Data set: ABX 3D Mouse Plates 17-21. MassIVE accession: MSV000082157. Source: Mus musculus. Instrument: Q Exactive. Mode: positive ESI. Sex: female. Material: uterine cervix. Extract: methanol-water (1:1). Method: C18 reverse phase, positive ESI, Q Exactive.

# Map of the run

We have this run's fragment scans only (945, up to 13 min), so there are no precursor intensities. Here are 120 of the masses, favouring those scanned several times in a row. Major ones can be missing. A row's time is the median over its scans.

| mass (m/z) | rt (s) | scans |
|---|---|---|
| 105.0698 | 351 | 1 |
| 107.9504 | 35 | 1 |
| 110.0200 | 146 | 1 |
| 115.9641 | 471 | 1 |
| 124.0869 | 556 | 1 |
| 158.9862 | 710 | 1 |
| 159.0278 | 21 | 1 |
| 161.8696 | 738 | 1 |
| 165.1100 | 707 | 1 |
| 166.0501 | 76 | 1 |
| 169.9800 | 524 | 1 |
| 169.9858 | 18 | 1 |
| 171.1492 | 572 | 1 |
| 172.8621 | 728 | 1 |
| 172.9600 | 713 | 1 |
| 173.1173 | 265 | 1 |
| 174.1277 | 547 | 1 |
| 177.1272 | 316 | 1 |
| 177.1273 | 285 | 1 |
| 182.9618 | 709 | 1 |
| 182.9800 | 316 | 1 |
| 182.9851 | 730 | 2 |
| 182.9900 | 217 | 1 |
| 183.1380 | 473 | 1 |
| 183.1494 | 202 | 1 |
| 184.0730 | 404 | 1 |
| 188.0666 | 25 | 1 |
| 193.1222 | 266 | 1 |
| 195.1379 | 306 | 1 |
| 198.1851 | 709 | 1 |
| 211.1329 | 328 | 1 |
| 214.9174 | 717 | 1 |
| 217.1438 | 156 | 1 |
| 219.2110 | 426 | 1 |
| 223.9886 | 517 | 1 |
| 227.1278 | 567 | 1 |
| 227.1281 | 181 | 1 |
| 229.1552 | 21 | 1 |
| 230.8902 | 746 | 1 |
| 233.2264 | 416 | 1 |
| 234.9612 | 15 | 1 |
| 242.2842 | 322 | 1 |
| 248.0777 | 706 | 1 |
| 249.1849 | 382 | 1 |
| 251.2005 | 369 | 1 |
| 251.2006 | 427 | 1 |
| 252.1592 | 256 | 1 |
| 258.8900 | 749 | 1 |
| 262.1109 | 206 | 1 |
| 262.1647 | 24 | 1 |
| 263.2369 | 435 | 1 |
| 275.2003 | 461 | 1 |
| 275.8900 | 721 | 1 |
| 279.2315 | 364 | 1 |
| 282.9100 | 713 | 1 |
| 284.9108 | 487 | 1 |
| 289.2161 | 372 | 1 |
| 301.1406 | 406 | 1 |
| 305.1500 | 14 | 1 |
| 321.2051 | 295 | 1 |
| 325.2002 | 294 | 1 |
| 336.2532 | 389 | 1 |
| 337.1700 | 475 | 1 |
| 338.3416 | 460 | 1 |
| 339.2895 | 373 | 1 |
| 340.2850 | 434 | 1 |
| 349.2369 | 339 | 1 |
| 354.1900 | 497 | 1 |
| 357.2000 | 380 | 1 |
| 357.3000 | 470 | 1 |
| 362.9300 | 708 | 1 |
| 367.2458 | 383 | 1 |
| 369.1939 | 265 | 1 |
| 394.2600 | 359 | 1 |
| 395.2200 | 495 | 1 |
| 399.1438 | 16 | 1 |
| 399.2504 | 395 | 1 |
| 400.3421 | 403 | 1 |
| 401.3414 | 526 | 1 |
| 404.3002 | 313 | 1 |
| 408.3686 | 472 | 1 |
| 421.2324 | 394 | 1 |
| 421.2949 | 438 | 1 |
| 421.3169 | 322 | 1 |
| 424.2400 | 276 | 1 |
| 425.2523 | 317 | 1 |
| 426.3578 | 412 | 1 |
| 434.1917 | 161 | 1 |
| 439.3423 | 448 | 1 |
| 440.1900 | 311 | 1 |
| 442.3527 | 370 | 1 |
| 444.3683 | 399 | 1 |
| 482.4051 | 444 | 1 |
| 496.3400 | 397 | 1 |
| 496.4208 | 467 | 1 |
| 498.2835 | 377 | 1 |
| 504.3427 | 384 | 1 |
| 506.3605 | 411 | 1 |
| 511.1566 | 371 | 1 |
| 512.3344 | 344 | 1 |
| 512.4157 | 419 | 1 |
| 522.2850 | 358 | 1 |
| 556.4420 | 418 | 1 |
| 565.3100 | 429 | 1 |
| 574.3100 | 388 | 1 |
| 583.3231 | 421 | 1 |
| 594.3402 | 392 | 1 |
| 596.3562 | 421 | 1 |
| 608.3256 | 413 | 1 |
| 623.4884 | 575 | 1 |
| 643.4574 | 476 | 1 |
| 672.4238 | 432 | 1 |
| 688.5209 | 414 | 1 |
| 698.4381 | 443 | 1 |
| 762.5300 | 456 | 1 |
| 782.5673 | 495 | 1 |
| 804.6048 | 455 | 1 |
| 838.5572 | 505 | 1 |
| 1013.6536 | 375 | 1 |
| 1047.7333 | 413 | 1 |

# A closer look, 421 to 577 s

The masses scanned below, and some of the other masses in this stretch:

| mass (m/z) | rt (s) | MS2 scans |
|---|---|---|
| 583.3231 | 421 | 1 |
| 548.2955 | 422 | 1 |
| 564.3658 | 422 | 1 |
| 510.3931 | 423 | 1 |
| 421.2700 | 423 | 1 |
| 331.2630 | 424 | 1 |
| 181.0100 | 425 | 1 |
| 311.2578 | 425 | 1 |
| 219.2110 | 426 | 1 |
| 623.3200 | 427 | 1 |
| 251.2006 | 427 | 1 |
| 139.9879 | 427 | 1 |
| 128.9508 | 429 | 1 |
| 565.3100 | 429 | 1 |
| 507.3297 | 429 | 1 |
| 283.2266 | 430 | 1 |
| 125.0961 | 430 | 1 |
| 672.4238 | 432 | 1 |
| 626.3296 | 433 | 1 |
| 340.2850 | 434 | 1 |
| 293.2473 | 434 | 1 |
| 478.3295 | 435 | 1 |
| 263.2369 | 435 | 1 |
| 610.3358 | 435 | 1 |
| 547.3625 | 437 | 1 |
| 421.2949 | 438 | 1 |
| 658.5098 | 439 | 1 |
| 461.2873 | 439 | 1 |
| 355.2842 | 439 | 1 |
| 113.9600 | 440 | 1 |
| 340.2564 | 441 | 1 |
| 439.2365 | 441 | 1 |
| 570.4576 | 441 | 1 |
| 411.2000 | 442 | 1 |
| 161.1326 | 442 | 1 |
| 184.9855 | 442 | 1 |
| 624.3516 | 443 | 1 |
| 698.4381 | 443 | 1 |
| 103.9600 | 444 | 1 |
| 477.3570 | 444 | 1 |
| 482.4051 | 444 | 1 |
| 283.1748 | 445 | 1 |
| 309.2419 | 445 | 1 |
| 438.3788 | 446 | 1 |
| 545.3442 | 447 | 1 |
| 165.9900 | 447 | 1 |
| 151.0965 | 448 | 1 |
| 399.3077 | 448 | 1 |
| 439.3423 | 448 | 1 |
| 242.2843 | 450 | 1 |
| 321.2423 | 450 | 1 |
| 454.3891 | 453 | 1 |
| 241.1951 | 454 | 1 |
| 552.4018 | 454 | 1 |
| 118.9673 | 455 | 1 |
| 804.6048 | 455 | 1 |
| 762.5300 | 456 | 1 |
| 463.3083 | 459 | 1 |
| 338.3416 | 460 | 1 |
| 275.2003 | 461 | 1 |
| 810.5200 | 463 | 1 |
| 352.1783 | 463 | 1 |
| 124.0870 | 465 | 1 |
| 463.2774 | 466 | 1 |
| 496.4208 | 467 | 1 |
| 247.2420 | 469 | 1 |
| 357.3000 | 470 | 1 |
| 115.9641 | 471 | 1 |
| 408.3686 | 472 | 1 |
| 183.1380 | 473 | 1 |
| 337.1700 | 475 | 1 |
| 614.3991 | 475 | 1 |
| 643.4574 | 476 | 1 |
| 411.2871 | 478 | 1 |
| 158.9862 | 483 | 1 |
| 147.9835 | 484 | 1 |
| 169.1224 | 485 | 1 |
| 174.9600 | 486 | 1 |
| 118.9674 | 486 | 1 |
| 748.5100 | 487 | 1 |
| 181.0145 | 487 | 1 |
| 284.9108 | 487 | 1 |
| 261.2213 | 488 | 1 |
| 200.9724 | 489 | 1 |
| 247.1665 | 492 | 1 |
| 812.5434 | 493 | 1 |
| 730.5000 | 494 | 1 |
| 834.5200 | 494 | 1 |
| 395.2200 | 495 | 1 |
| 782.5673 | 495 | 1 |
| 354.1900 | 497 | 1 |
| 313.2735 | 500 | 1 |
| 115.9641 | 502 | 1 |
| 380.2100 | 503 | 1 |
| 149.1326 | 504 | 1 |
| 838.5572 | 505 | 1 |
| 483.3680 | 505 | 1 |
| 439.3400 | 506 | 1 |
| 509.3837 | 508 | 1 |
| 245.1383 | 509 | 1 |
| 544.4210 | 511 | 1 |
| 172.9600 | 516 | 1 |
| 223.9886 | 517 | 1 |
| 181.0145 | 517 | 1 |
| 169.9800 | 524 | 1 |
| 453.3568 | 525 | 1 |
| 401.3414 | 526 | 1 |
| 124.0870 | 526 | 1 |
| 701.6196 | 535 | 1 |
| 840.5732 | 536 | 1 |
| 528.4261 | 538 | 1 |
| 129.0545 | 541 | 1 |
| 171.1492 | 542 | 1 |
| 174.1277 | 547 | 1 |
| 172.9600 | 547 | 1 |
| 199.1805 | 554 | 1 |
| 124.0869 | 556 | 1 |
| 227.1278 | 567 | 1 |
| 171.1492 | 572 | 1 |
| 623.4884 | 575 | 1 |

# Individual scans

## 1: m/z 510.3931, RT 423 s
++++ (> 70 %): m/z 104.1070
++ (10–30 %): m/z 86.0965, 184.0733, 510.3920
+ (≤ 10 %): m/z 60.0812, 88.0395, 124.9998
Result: C26H57NO6P+; most likely C26H56NO6P as [M+H]+. No structure assigned. Confidence 0.90. Likely class: Glycerophospholipids.
Annotated peaks: 86.0965 = C5H12N+; 88.0395 = C3H6NO2+; 104.1070 = C5H14NO+; 124.9998 = C2H6O4P+; 184.0733 = C5H15NO4P+; 510.3920 = C26H57NO6P+ precursor

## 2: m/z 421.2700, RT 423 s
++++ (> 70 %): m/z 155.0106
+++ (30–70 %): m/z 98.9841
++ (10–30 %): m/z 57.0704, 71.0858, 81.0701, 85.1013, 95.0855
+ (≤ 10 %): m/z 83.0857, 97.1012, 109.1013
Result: Best ion formula, uncertain: C21H42O6P+. Confidence 0.74. Likely class: Glycerophospholipids.
Candidates for C21H41O6P [M+H]+, with the chance of each: CPA(18:0/0:0), CCCCCCCCCCCCCCCCCC(=O)OCC1COP(=O)(O)O1, p=0.41; none of these, p=0.59
Annotated peaks: 57.0704 = C4H9+; 71.0858 = C5H11+; 81.0701 = C6H9+; 83.0857 = C6H11+; 85.1013 = C6H13+; 95.0855 = C7H11+; 97.1012 = C7H13+; 98.9841 = H4O4P+; 109.1013 = C8H13+; 155.0106 = C3H8O5P+

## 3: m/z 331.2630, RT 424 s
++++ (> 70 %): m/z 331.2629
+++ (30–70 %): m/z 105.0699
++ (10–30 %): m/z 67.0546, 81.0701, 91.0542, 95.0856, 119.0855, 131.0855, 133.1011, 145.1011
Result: C22H35O2+; most likely C22H34O2 as [M+H]+. No structure assigned. Confidence 0.81. Likely class: Fatty Acyls.
Annotated peaks: 67.0546 = C5H7+; 81.0701 = C6H9+; 91.0542 = C7H7+; 95.0856 = C7H11+; 105.0699 = C8H9+; 119.0855 = C9H11+; 131.0855 = C10H11+; 133.1011 = C10H13+ (loss of C12H22O2); 145.1011 = C11H13+ (loss of C11H22O2); 331.2629 = C22H35O2+ precursor

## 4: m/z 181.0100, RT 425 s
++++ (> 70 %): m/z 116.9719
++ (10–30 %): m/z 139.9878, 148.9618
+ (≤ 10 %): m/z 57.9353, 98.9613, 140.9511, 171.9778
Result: Reads as inorganic or metal-containing ion. Confidence 0.80.

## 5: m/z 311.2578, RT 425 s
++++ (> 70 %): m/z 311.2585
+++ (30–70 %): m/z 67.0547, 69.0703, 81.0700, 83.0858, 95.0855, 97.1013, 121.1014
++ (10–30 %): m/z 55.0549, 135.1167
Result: C19H35O3+; most likely C19H36O4 as [M+H-H2O]+. No structure assigned. Confidence 0.89. Likely class: Glycerolipids.
Annotated peaks: 55.0549 = C4H7+; 67.0547 = C5H7+; 69.0703 = C5H9+; 81.0700 = C6H9+; 83.0858 = C6H11+; 95.0855 = C7H11+; 97.1013 = C7H13+; 121.1014 = C9H13+ (loss of C10H22O3); 135.1167 = C10H15+ (loss of C9H20O3); 311.2585 = C19H35O3+ precursor

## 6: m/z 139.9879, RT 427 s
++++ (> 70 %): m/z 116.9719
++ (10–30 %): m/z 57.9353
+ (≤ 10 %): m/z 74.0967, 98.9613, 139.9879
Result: Reads as inorganic or metal-containing ion. A better scan would help confirm this. Confidence 0.78.

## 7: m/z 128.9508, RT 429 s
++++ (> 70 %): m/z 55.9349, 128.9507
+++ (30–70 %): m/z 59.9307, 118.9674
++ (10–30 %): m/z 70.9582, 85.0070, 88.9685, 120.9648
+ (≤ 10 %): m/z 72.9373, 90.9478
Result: Reads as inorganic or metal-containing ion. Confidence 0.80.

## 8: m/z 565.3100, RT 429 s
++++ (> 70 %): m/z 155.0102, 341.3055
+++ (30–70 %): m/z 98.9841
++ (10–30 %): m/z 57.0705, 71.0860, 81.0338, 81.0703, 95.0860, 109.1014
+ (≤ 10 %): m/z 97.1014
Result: Probably LPI 18:0, C27H53O12P, as [M+H-2H2O]+. Confidence 0.72.
Annotated peaks: 57.0705 = C4H9+; 71.0860 = C5H11+; 81.0338 = C5H5O+; 81.0703 = C6H9+; 95.0860 = C7H11+; 97.1014 = C7H13+; 98.9841 = H4O4P+; 109.1014 = C8H13+; 155.0102 = C3H8O5P+; 341.3055 = C21H41O3+

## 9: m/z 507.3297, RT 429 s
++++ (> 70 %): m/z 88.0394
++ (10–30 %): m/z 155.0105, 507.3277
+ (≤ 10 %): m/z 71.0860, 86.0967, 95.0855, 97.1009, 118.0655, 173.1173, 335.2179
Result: Best ion formula, uncertain: C27H48NaO7+. This spectrum alone may not be enough to confirm it. Some main peaks are unassigned, so the spectrum may be mixed.

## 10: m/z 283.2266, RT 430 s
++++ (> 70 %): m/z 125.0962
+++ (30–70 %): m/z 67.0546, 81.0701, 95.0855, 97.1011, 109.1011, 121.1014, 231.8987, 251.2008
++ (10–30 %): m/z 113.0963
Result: Tentatively the lipid FA 16:2;O methyl ester (C17H30O3, [M+H]+). Confidence 0.59.
Annotated peaks: 67.0546 = C5H7+; 81.0701 = C6H9+; 95.0855 = C7H11+ (loss of C10H20O3); 97.1011 = C7H13+ (loss of C10H18O3); 109.1011 = C8H13+ (loss of C9H18O3); 113.0963 = C7H13O+ (loss of C10H18O2); 121.1014 = C9H13+ (loss of C8H18O3); 125.0962 = C8H13O+ (loss of C9H18O2); 251.2008 = C16H27O2+ (loss of CH4O)

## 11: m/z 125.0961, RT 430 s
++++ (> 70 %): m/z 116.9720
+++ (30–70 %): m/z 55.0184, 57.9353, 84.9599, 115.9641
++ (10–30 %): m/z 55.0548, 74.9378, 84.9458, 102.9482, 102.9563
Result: The ion is C8H13O+. Some main peaks are unassigned, so the spectrum may be mixed.

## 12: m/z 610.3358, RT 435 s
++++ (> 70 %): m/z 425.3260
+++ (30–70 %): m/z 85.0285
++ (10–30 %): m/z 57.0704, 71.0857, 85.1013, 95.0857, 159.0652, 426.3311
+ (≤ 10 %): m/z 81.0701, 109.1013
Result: The ion is C28H53NO11P+. Confidence 0.98.
Annotated peaks: 57.0704 = C4H9+; 71.0857 = C5H11+; 81.0701 = C6H9+; 85.0285 = C4H5O2+; 85.1013 = C6H13+; 95.0857 = C7H11+; 109.1013 = C8H13+; 159.0652 = C7H11O4+; 425.3260 = C25H45O5+ (loss of C3H8NO6P)

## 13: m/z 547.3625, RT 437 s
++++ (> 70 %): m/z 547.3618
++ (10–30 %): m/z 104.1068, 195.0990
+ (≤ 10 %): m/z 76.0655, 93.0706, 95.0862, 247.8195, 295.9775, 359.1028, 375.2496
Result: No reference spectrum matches. No confident formula. Fragments with one fitting formula: 104.1068 C5H14NO+, 95.0862 C7H11+. Possible markers: 104.1068 (choline).

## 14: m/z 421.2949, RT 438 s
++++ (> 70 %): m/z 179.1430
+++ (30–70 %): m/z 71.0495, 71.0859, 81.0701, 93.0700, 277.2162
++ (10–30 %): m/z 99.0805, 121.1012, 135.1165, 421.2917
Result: The ion is C25H41O5+. Confidence 0.93.
Annotated peaks: 71.0495 = C4H7O+; 71.0859 = C5H11+; 81.0701 = C6H9+; 93.0700 = C7H9+; 99.0805 = C6H11O+; 121.1012 = C9H13+; 135.1165 = C10H15+; 179.1430 = C12H19O+; 277.2162 = C18H29O2+ (loss of C7H12O3); 421.2917 = C25H41O5+ precursor

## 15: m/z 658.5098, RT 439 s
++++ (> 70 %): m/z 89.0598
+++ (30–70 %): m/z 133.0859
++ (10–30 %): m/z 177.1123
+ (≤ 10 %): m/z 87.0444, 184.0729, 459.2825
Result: C33H72NO11+; most likely C33H68O11 as [M+NH4]+. No structure assigned. Confidence 0.78. Likely class: Organooxygen compounds.
Candidates for C33H68O11 [M+NH4]+, with the chance of each: C13-Alcohol-10-ethoxylate, CCCCCCCCCCCCCOCCOCCOCCOCCOCCOCCOCCOCCOCCOCCO, p=0.23; CCCCCCCCCCCC(C)OCCOCCOCCOCCOCCOCCOCCOCCOCCOCCO, p=0.20; CC(C)CCCCCCCCCCOCCOCCOCCOCCOCCOCCOCCOCCOCCOCCO, p=0.05; none of these, p=0.52
Annotated peaks: 87.0444 = C4H7O2+; 89.0598 = C4H9O2+; 133.0859 = C6H13O3+; 177.1123 = C8H17O4+

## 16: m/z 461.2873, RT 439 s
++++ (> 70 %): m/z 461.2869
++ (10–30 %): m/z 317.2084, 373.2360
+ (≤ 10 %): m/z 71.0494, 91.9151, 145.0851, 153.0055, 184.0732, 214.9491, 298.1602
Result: Best ion formula, uncertain: C25H42NaO6+.
Annotated peaks: 71.0494 = C4H7O+; 145.0851 = C7H13O3+; 317.2084 = C18H30NaO3+ (loss of C7H12O3); 461.2869 = C25H42NaO6+ precursor

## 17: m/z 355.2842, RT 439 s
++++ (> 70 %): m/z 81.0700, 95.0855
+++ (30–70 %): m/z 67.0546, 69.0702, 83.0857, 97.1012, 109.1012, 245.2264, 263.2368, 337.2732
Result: C21H39O4+; most likely C21H38O4 as [M+H]+. No structure assigned. Confidence 0.97.
Annotated peaks: 67.0546 = C5H7+; 69.0702 = C5H9+; 81.0700 = C6H9+; 83.0857 = C6H11+; 95.0855 = C7H11+; 97.1012 = C7H13+; 109.1012 = C8H13+; 245.2264 = C18H29+; 263.2368 = C18H31O+ (loss of C3H8O3); 337.2732 = C21H37O3+ (loss of H2O)

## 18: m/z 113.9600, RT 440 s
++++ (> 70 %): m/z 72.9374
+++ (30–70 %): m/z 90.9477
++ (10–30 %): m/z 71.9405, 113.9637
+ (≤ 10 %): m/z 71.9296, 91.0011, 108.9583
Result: Reads as inorganic or metal-containing ion. Confidence 0.80.

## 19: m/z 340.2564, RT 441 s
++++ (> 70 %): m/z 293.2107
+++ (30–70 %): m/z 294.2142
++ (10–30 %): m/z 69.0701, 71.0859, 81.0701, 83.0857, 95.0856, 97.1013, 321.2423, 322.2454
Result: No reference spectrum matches. No confident formula. Mass differences fit H2O to 322.2454. Fragments with one fitting formula: 97.1013 C7H13+, 95.0856 C7H11+, 83.0857 C6H11+, 81.0701 C6H9+, 71.0859 C5H11+, 69.0701 C5H9+.

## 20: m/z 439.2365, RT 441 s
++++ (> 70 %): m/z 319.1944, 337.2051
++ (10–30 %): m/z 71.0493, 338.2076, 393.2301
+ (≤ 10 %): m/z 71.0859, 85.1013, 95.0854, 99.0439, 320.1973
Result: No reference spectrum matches. Candidate ion formulas, none certain: C20H39O8S+, score 0.18; C21H35N4O4S+, score 0.08. Mass differences fit CH2O2 to 393.2301. Fragments with one fitting formula: 99.0439 C5H7O2+, 71.0493 C4H7O+.

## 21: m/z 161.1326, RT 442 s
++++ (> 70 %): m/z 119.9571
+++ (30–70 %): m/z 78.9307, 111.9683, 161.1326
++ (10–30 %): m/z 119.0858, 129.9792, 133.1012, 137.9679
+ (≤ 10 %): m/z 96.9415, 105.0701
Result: The ion is C12H17+. A better scan would help confirm this. Some main peaks are unassigned, so the spectrum may be mixed.

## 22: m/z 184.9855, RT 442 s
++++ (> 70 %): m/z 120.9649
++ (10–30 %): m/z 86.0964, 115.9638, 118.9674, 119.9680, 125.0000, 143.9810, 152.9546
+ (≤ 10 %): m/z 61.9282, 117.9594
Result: Reads as inorganic or metal-containing ion. Confidence 0.80.

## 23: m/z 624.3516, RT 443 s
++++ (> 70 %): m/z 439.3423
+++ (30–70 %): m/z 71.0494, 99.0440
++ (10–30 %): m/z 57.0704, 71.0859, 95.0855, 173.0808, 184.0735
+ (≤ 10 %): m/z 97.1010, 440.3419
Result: Tentatively the lipid PS 23:1;O (C29H54NO11P, [M+H]+). Confidence 0.72.
Annotated peaks: 57.0704 = C4H9+; 71.0494 = C4H7O+; 71.0859 = C5H11+; 95.0855 = C7H11+; 97.1010 = C7H13+; 99.0440 = C5H7O2+; 173.0808 = C8H13O4+; 184.0735 = C5H15NO4P+; 439.3423 = C26H47O5+ (loss of C3H8NO6P)

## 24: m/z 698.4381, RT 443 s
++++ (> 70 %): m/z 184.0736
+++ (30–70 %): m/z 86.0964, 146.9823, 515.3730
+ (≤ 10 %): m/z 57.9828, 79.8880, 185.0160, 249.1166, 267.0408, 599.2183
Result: Best ion formula, uncertain: C35H66NNaO9P+. Confidence 0.47.
Annotated peaks: 86.0964 = C5H12N+; 146.9823 = C2H5NaO4P+

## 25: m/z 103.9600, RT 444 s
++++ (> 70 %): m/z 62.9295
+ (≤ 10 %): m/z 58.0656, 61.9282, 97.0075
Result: Reads as inorganic or metal-containing ion. Confidence 0.80.

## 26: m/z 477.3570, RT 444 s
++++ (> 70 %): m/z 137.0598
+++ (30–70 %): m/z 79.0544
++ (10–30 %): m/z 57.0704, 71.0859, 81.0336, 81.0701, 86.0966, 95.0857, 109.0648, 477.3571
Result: Precursor ion composition C29H49O5+; no structure assigned.
Annotated peaks: 57.0704 = C4H9+; 71.0859 = C5H11+; 79.0544 = C6H7+; 81.0336 = C5H5O+; 81.0701 = C6H9+; 95.0857 = C7H11+; 109.0648 = C7H9O+; 137.0598 = C8H9O2+; 477.3571 = C29H49O5+ precursor

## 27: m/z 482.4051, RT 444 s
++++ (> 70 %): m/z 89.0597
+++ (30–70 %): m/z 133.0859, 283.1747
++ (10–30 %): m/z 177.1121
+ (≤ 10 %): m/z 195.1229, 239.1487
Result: C25H56NO7+; most likely C25H52O7 as [M+NH4]+. No structure assigned. Confidence 0.89. Likely class: Organooxygen compounds.
Candidates for C25H52O7 [M+NH4]+, with the chance of each: CCCCCCCCCCCCCOCCOCCOCCOCCOCCOCCO, p=0.27; CCCCCCCCCCCC(C)OCCOCCOCCOCCOCCOCCO (in silico), p=0.08; none of these, p=0.65
Annotated peaks: 195.1229 = C8H19O5+; 283.1747 = C12H27O7+ (loss of C13H29N)

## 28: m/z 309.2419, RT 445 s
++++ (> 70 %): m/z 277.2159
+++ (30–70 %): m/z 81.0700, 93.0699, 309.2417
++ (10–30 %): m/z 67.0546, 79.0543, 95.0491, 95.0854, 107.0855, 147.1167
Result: Probably FA 18:3;O methyl ester, C19H32O3, as [M+H]+. Confidence 0.74.
Annotated peaks: 67.0546 = C5H7+; 79.0543 = C6H7+; 81.0700 = C6H9+; 93.0699 = C7H9+; 95.0491 = C6H7O+; 95.0854 = C7H11+; 107.0855 = C8H11+; 147.1167 = C11H15+ (loss of C8H18O3); 277.2159 = C18H29O2+ (loss of CH4O); 309.2417 = C19H33O3+ precursor

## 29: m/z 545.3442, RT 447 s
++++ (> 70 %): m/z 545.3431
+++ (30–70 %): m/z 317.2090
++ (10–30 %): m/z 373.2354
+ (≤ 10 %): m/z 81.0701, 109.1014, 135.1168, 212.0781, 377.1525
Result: Best ion formula, uncertain: C30H50NaO7+.
Annotated peaks: 81.0701 = C6H9+; 109.1014 = C8H13+; 135.1168 = C10H15+; 317.2090 = C18H30NaO3+; 373.2354 = C21H34NaO4+ (loss of C9H16O3); 545.3431 = C30H50NaO7+ precursor

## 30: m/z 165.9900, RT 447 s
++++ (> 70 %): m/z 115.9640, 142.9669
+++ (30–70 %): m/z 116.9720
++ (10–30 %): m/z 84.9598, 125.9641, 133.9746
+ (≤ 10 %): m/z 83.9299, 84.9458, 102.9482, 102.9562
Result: Reads as inorganic or metal-containing ion. Confidence 0.80.

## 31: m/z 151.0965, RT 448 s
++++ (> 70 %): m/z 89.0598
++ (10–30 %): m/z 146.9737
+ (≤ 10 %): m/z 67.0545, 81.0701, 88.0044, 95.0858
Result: [M+H]+ of C6H14O4, probably Triethylene glycol, OCCOCCOCCO. Confidence 0.81. Likely class: Organooxygen compounds.
Candidates for C6H14O4 [M+H]+, with the chance of each: Triethylene glycol, OCCOCCOCCO, p=0.81; none of these, p=0.19
Annotated peaks: 67.0545 = C5H7+; 89.0598 = C4H9O2+ from *CCOCCO

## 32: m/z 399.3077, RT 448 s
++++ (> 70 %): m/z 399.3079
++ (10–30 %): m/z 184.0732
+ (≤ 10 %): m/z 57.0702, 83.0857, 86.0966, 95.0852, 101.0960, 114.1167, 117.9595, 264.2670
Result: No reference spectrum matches. No confident formula. Fragments with one fitting formula: 101.0960 C6H13O+, 95.0852 C7H11+, 86.0966 C5H12N+, 83.0857 C6H11+, 57.0702 C4H9+.

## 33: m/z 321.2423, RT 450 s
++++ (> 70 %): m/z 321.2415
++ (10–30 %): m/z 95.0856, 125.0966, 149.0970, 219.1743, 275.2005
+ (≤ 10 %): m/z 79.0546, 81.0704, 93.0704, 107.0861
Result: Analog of FA 18:4;O; mass difference +28.0313, +C2H4. Ion C20H33O3+, neutral C20H32O3. The formula is firmer than the structure.
Annotated peaks: 79.0546 = C6H7+; 81.0704 = C6H9+; 93.0704 = C7H9+; 95.0856 = C7H11+; 107.0861 = C8H11+; 125.0966 = C8H13O+ (loss of C12H20O2); 149.0970 = C10H13O+ (loss of C10H20O2); 275.2005 = C18H27O2+ (loss of C2H6O); 321.2415 = C20H33O3+ precursor

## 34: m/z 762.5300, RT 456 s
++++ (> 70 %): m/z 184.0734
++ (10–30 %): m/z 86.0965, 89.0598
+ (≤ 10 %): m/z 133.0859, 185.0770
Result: C40H77NO10P+; most likely C40H76NO10P as [M+H]+. No structure assigned. Confidence 0.95. Likely class: Glycerophospholipids.
Annotated peaks: 86.0965 = C5H12N+; 184.0734 = C5H15NO4P+

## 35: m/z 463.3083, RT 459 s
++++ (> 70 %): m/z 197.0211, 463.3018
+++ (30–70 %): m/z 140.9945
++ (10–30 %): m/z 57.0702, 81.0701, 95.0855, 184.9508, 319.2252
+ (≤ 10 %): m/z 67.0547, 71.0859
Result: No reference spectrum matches. No confident formula. Fragments with one fitting formula: 95.0855 C7H11+, 81.0701 C6H9+, 71.0859 C5H11+, 67.0547 C5H7+, 57.0702 C4H9+.

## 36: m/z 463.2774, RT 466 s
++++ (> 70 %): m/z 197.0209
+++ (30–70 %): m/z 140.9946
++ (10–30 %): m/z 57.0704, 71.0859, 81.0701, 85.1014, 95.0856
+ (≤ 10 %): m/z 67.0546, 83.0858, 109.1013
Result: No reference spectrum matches. Candidate ion formulas, none certain: C23H40N2NaO6+, score 0.24. Fragments with one fitting formula: 109.1013 C8H13+, 95.0856 C7H11+, 85.1014 C6H13+, 83.0858 C6H11+, 81.0701 C6H9+, 71.0859 C5H11+, 67.0546 C5H7+, 57.0704 C4H9+.

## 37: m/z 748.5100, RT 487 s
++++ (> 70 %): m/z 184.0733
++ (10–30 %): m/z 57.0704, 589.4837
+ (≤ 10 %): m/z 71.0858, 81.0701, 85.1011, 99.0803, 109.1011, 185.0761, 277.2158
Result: Best ion formula, uncertain: C39H75NO10P+. Confidence 0.59.
Annotated peaks: 57.0704 = C4H9+; 71.0858 = C5H11+; 81.0701 = C6H9+; 85.1011 = C6H13+; 99.0803 = C6H11O+; 109.1011 = C8H13+; 184.0733 = C5H15NO4P+; 277.2158 = C18H29O2+; 589.4837 = C37H65O5+

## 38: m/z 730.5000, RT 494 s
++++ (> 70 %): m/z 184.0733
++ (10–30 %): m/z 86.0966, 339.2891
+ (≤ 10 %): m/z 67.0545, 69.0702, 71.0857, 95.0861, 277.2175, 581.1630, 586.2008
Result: Tentatively the lipid PS O-33:3 (C39H72NO9P, [M+H]+). Confidence 0.52.
Annotated peaks: 67.0545 = C5H7+; 69.0702 = C5H9+; 71.0857 = C5H11+; 86.0966 = C5H12N+; 95.0861 = C7H11+; 184.0733 = C5H15NO4P+; 339.2891 = C21H39O3+

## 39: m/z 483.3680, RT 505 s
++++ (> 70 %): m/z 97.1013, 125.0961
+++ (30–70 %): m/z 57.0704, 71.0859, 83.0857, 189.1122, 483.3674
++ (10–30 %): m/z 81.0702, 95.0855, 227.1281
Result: Best formula C28H50O6 as [M+H]+; not identified further.
Annotated peaks: 57.0704 = C4H9+; 71.0859 = C5H11+; 81.0702 = C6H9+; 83.0857 = C6H11+; 95.0855 = C7H11+; 97.1013 = C7H13+; 125.0961 = C8H13O+; 189.1122 = C9H17O4+; 227.1281 = C12H19O4+; 483.3674 = C28H51O6+ precursor

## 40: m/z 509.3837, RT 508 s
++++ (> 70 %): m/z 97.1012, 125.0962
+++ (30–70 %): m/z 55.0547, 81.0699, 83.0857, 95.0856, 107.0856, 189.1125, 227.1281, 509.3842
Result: Best ion formula, uncertain: C30H53O6+. Confidence 0.59.
Annotated peaks: 55.0547 = C4H7+; 81.0699 = C6H9+; 83.0857 = C6H11+; 95.0856 = C7H11+; 97.1012 = C7H13+; 107.0856 = C8H11+; 125.0962 = C8H13O+; 189.1125 = C9H17O4+; 227.1281 = C12H19O4+; 509.3842 = C30H53O6+ precursor

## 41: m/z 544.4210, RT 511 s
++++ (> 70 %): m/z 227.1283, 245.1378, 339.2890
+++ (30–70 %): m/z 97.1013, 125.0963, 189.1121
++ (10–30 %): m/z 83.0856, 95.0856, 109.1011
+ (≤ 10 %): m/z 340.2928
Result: Best ion formula, uncertain: C30H58NO7+.
Annotated peaks: 83.0856 = C6H11+; 95.0856 = C7H11+; 97.1013 = C7H13+; 109.1011 = C8H13+; 125.0963 = C8H13O+; 189.1121 = C9H17O4+; 227.1283 = C12H19O4+; 245.1378 = C12H21O5+; 339.2890 = C21H39O3+

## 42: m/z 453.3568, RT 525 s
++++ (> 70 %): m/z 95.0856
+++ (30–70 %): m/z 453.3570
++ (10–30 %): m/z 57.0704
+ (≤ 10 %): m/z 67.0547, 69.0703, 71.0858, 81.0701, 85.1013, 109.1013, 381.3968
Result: Best ion formula, uncertain: C27H49O5+. Confidence 0.53.
Annotated peaks: 57.0704 = C4H9+; 67.0547 = C5H7+; 69.0703 = C5H9+; 71.0858 = C5H11+; 81.0701 = C6H9+; 85.1013 = C6H13+; 95.0856 = C7H11+; 109.1013 = C8H13+; 453.3570 = C27H49O5+ precursor

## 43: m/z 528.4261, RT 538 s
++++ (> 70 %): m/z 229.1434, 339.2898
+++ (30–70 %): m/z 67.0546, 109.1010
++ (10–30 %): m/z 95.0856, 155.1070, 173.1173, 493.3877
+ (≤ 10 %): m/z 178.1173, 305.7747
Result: The ion is C30H58NO6+. Confidence 1.00. Likely class: Glycerolipids.
Annotated peaks: 67.0546 = C5H7+; 95.0856 = C7H11+; 109.1010 = C8H13+; 155.1070 = C9H15O2+; 173.1173 = C9H17O3+; 229.1434 = C12H21O4+; 339.2898 = C21H39O3+ (loss of C9H19NO3); 493.3877 = C30H53O5+ (loss of H2O + NH3)

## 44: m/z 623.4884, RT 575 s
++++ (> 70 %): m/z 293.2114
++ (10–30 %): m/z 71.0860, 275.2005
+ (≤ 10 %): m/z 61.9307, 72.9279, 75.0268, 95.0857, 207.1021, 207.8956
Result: Best ion formula, uncertain: C37H67O7+. Confidence 0.77.
Annotated peaks: 71.0860 = C5H11+; 95.0857 = C7H11+; 207.1021 = C12H15O3+; 275.2005 = C18H27O2+; 293.2114 = C18H29O3+

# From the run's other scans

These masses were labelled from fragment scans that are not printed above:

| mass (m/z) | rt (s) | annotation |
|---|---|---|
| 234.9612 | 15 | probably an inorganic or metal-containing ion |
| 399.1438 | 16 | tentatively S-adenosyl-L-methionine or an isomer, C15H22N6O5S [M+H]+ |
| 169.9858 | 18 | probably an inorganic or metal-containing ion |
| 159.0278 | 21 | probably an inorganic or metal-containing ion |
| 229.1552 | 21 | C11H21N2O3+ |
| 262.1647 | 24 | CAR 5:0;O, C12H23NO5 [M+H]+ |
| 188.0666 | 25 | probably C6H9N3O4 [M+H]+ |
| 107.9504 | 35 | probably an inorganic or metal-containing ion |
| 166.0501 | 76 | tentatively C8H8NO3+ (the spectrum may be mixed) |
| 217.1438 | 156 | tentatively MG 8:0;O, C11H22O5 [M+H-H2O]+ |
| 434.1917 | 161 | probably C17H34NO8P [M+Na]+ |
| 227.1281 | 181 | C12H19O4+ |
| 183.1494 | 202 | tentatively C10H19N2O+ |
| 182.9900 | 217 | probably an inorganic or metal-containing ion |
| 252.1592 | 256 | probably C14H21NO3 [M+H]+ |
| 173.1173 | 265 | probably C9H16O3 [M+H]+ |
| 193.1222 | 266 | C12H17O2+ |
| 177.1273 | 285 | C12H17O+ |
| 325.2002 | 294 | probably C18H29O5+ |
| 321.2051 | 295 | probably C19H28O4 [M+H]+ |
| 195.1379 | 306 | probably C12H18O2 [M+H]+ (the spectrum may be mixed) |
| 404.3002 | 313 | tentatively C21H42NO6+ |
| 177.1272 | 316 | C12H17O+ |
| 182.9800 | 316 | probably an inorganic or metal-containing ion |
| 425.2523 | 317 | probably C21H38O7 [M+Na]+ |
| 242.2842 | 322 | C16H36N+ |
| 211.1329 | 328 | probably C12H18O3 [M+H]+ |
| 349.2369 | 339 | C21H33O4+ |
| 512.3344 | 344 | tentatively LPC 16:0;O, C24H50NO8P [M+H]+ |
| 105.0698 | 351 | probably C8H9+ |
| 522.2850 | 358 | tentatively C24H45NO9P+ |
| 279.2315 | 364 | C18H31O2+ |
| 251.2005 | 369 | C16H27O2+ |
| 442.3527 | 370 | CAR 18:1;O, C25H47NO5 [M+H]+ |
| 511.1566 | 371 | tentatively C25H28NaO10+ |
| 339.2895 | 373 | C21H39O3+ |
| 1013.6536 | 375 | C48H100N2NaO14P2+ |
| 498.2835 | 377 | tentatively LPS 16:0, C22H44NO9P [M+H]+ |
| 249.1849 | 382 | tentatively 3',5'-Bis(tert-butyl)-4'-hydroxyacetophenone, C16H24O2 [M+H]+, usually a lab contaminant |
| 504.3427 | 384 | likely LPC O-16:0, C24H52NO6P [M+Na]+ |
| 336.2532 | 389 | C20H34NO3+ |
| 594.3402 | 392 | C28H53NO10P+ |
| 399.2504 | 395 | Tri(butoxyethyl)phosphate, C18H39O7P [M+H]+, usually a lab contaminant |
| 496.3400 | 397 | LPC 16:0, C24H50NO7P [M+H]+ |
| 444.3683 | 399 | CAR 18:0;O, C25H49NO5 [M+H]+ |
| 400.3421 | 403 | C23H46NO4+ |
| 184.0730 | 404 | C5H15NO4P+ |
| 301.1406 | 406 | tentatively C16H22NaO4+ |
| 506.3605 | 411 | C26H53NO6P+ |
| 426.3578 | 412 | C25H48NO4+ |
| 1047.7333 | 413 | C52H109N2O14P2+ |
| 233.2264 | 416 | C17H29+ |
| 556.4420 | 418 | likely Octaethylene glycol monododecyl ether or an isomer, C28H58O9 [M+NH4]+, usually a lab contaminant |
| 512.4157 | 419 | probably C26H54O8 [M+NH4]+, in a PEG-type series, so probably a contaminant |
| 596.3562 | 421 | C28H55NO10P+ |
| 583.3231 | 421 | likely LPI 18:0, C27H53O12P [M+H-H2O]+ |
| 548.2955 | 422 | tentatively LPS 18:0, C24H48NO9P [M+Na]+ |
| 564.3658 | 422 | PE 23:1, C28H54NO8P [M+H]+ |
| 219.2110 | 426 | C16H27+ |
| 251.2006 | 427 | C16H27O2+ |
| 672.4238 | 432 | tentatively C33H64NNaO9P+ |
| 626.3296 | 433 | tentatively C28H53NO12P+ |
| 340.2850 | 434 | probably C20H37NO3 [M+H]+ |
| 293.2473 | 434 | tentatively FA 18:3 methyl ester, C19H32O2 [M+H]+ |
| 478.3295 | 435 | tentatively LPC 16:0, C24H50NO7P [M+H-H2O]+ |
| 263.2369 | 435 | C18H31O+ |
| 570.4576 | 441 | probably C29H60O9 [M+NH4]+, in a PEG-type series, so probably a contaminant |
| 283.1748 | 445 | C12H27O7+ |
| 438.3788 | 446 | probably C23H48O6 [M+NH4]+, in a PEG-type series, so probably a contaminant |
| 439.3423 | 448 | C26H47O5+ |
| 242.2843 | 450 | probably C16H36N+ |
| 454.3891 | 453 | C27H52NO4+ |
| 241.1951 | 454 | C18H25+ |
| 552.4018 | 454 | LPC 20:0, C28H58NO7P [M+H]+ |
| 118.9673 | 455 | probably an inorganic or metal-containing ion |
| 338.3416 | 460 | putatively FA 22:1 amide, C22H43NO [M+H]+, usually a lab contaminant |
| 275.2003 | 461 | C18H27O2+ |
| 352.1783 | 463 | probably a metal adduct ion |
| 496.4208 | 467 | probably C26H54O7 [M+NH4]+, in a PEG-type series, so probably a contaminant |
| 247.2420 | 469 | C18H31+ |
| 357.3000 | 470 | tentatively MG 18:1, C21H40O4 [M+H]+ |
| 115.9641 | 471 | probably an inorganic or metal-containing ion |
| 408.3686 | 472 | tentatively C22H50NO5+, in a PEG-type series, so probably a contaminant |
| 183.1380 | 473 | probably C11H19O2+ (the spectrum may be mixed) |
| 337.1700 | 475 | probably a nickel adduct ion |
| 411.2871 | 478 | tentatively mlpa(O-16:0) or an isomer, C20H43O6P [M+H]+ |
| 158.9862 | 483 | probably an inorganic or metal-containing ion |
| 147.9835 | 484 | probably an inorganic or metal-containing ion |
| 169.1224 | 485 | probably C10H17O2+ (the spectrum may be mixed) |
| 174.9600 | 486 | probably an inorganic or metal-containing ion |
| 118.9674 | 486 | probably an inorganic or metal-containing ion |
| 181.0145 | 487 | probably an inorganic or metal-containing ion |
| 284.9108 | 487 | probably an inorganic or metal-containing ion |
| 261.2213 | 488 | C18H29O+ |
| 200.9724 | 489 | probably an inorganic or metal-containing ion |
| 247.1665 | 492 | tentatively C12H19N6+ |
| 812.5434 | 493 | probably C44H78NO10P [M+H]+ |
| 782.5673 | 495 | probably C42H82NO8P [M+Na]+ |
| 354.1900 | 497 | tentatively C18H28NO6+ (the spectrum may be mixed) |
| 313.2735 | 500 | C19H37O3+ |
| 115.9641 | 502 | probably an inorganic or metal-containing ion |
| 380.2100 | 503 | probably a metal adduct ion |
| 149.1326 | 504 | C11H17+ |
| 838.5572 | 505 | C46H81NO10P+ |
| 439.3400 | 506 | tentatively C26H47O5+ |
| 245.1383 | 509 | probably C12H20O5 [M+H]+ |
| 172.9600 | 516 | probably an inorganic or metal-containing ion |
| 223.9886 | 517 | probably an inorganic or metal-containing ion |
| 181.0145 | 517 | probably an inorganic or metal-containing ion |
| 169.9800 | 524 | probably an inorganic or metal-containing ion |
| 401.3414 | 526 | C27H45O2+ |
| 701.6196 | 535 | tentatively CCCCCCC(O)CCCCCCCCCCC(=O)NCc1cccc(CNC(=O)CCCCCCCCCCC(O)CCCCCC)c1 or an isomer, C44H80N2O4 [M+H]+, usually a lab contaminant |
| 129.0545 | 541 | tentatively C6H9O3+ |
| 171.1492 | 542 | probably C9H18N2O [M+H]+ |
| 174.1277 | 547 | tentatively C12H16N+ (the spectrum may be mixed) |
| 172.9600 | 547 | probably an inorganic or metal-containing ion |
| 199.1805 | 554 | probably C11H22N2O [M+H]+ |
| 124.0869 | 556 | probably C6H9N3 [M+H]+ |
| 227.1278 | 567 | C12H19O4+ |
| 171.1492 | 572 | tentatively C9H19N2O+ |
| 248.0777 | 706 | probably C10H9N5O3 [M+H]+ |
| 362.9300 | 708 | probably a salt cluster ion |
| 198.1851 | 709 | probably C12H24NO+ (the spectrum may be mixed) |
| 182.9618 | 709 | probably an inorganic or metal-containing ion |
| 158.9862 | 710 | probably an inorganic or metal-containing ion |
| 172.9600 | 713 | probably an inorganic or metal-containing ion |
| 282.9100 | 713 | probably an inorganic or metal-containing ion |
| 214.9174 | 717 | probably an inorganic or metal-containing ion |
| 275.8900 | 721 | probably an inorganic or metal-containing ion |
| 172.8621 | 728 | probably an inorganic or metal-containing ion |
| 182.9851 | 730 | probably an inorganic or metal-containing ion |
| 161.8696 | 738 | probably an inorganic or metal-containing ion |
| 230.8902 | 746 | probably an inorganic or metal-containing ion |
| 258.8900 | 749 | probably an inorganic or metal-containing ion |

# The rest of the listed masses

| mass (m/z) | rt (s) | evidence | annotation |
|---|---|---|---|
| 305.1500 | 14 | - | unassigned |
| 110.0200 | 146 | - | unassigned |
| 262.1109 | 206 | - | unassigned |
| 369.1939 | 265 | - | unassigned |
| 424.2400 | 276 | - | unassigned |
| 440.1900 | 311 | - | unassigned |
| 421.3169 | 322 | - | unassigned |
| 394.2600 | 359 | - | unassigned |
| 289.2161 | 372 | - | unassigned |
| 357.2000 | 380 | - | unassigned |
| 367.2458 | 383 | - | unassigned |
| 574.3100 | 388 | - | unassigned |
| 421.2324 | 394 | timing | probably [M+Na]+ of the molecule that gives 399.2504 (Tri(butoxyethyl)phosphate), usually a lab contaminant |
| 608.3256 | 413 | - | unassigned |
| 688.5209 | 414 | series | likely a PEG-type polymer or detergent, one of a series 44.026 Da apart in neutral mass |
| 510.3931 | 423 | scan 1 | probably C26H56NO6P [M+H]+ |
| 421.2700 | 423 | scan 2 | tentatively C21H42O6P+ |
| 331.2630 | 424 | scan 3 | probably C22H34O2 [M+H]+ |
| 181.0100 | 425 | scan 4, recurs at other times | probably an inorganic or metal-containing ion (perhaps background, or a peak's tail) |
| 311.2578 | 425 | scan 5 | probably C19H36O4 [M+H-H2O]+ |
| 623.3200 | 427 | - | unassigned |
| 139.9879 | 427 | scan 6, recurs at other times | probably an inorganic or metal-containing ion (perhaps background, or a peak's tail) |
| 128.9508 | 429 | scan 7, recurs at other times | probably an inorganic or metal-containing ion (perhaps background, or a peak's tail) |
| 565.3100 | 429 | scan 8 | likely LPI 18:0, C27H53O12P [M+H-2H2O]+ |
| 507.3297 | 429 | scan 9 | tentatively C27H48NaO7+ (the spectrum may be mixed) |
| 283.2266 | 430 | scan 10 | tentatively FA 16:2;O methyl ester, C17H30O3 [M+H]+ |
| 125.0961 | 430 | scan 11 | probably C8H13O+ (the spectrum may be mixed) |
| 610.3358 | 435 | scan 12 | C28H53NO11P+ |
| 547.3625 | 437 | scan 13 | unassigned |
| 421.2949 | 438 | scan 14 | C25H41O5+ |
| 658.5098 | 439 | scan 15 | probably C33H68O11 [M+NH4]+ |
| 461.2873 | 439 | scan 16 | tentatively C25H42NaO6+ |
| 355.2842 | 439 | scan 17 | probably C21H38O4 [M+H]+ |
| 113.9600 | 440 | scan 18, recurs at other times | probably an inorganic or metal-containing ion (perhaps background, or a peak's tail) |
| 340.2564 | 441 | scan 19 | unassigned |
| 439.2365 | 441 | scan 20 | unassigned |
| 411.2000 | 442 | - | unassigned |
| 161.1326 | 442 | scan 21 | probably C12H17+ (the spectrum may be mixed) |
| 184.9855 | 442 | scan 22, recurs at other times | probably an inorganic or metal-containing ion (perhaps background, or a peak's tail) |
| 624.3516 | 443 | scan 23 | tentatively PS 23:1;O, C29H54NO11P [M+H]+ |
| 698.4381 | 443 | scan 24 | tentatively C35H66NNaO9P+ |
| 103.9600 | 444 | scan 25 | probably an inorganic or metal-containing ion |
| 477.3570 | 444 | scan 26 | C29H49O5+ |
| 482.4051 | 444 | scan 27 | probably C25H52O7 [M+NH4]+, in a PEG-type series, so probably a contaminant |
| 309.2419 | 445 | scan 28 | likely FA 18:3;O methyl ester, C19H32O3 [M+H]+ |
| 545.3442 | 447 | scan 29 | tentatively C30H50NaO7+ |
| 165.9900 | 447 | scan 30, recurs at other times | probably an inorganic or metal-containing ion (perhaps background, or a peak's tail) |
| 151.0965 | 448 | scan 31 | likely Triethylene glycol, C6H14O4 [M+H]+, usually a lab contaminant |
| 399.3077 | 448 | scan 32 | unassigned |
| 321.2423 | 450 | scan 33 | C20H33O3+ |
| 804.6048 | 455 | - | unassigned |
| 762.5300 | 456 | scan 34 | probably C40H76NO10P [M+H]+ |
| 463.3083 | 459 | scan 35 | unassigned |
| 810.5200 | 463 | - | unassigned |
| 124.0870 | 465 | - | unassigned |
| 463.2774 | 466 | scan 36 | unassigned |
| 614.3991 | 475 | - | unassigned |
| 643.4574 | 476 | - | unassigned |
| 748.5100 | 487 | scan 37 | tentatively C39H75NO10P+ |
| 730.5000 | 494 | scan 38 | tentatively PS O-33:3, C39H72NO9P [M+H]+ |
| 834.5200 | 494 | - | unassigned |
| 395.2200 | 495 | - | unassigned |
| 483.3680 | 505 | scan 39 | probably C28H50O6 [M+H]+ |
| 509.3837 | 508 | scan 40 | tentatively C30H53O6+ |
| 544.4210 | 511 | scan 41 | tentatively C30H58NO7+ |
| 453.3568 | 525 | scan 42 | tentatively C27H49O5+ |
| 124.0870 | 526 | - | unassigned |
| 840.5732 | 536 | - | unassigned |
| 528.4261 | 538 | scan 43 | C30H58NO6+ |
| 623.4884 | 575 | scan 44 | tentatively C37H67O7+ |
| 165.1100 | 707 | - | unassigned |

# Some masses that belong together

- At 395 s, 2 masses probably come from one molecule, Tri(butoxyethyl)phosphate (C18H39O7P), usually a lab contaminant: 399.2504 [M+H]+ and 421.2324 [M+Na]+.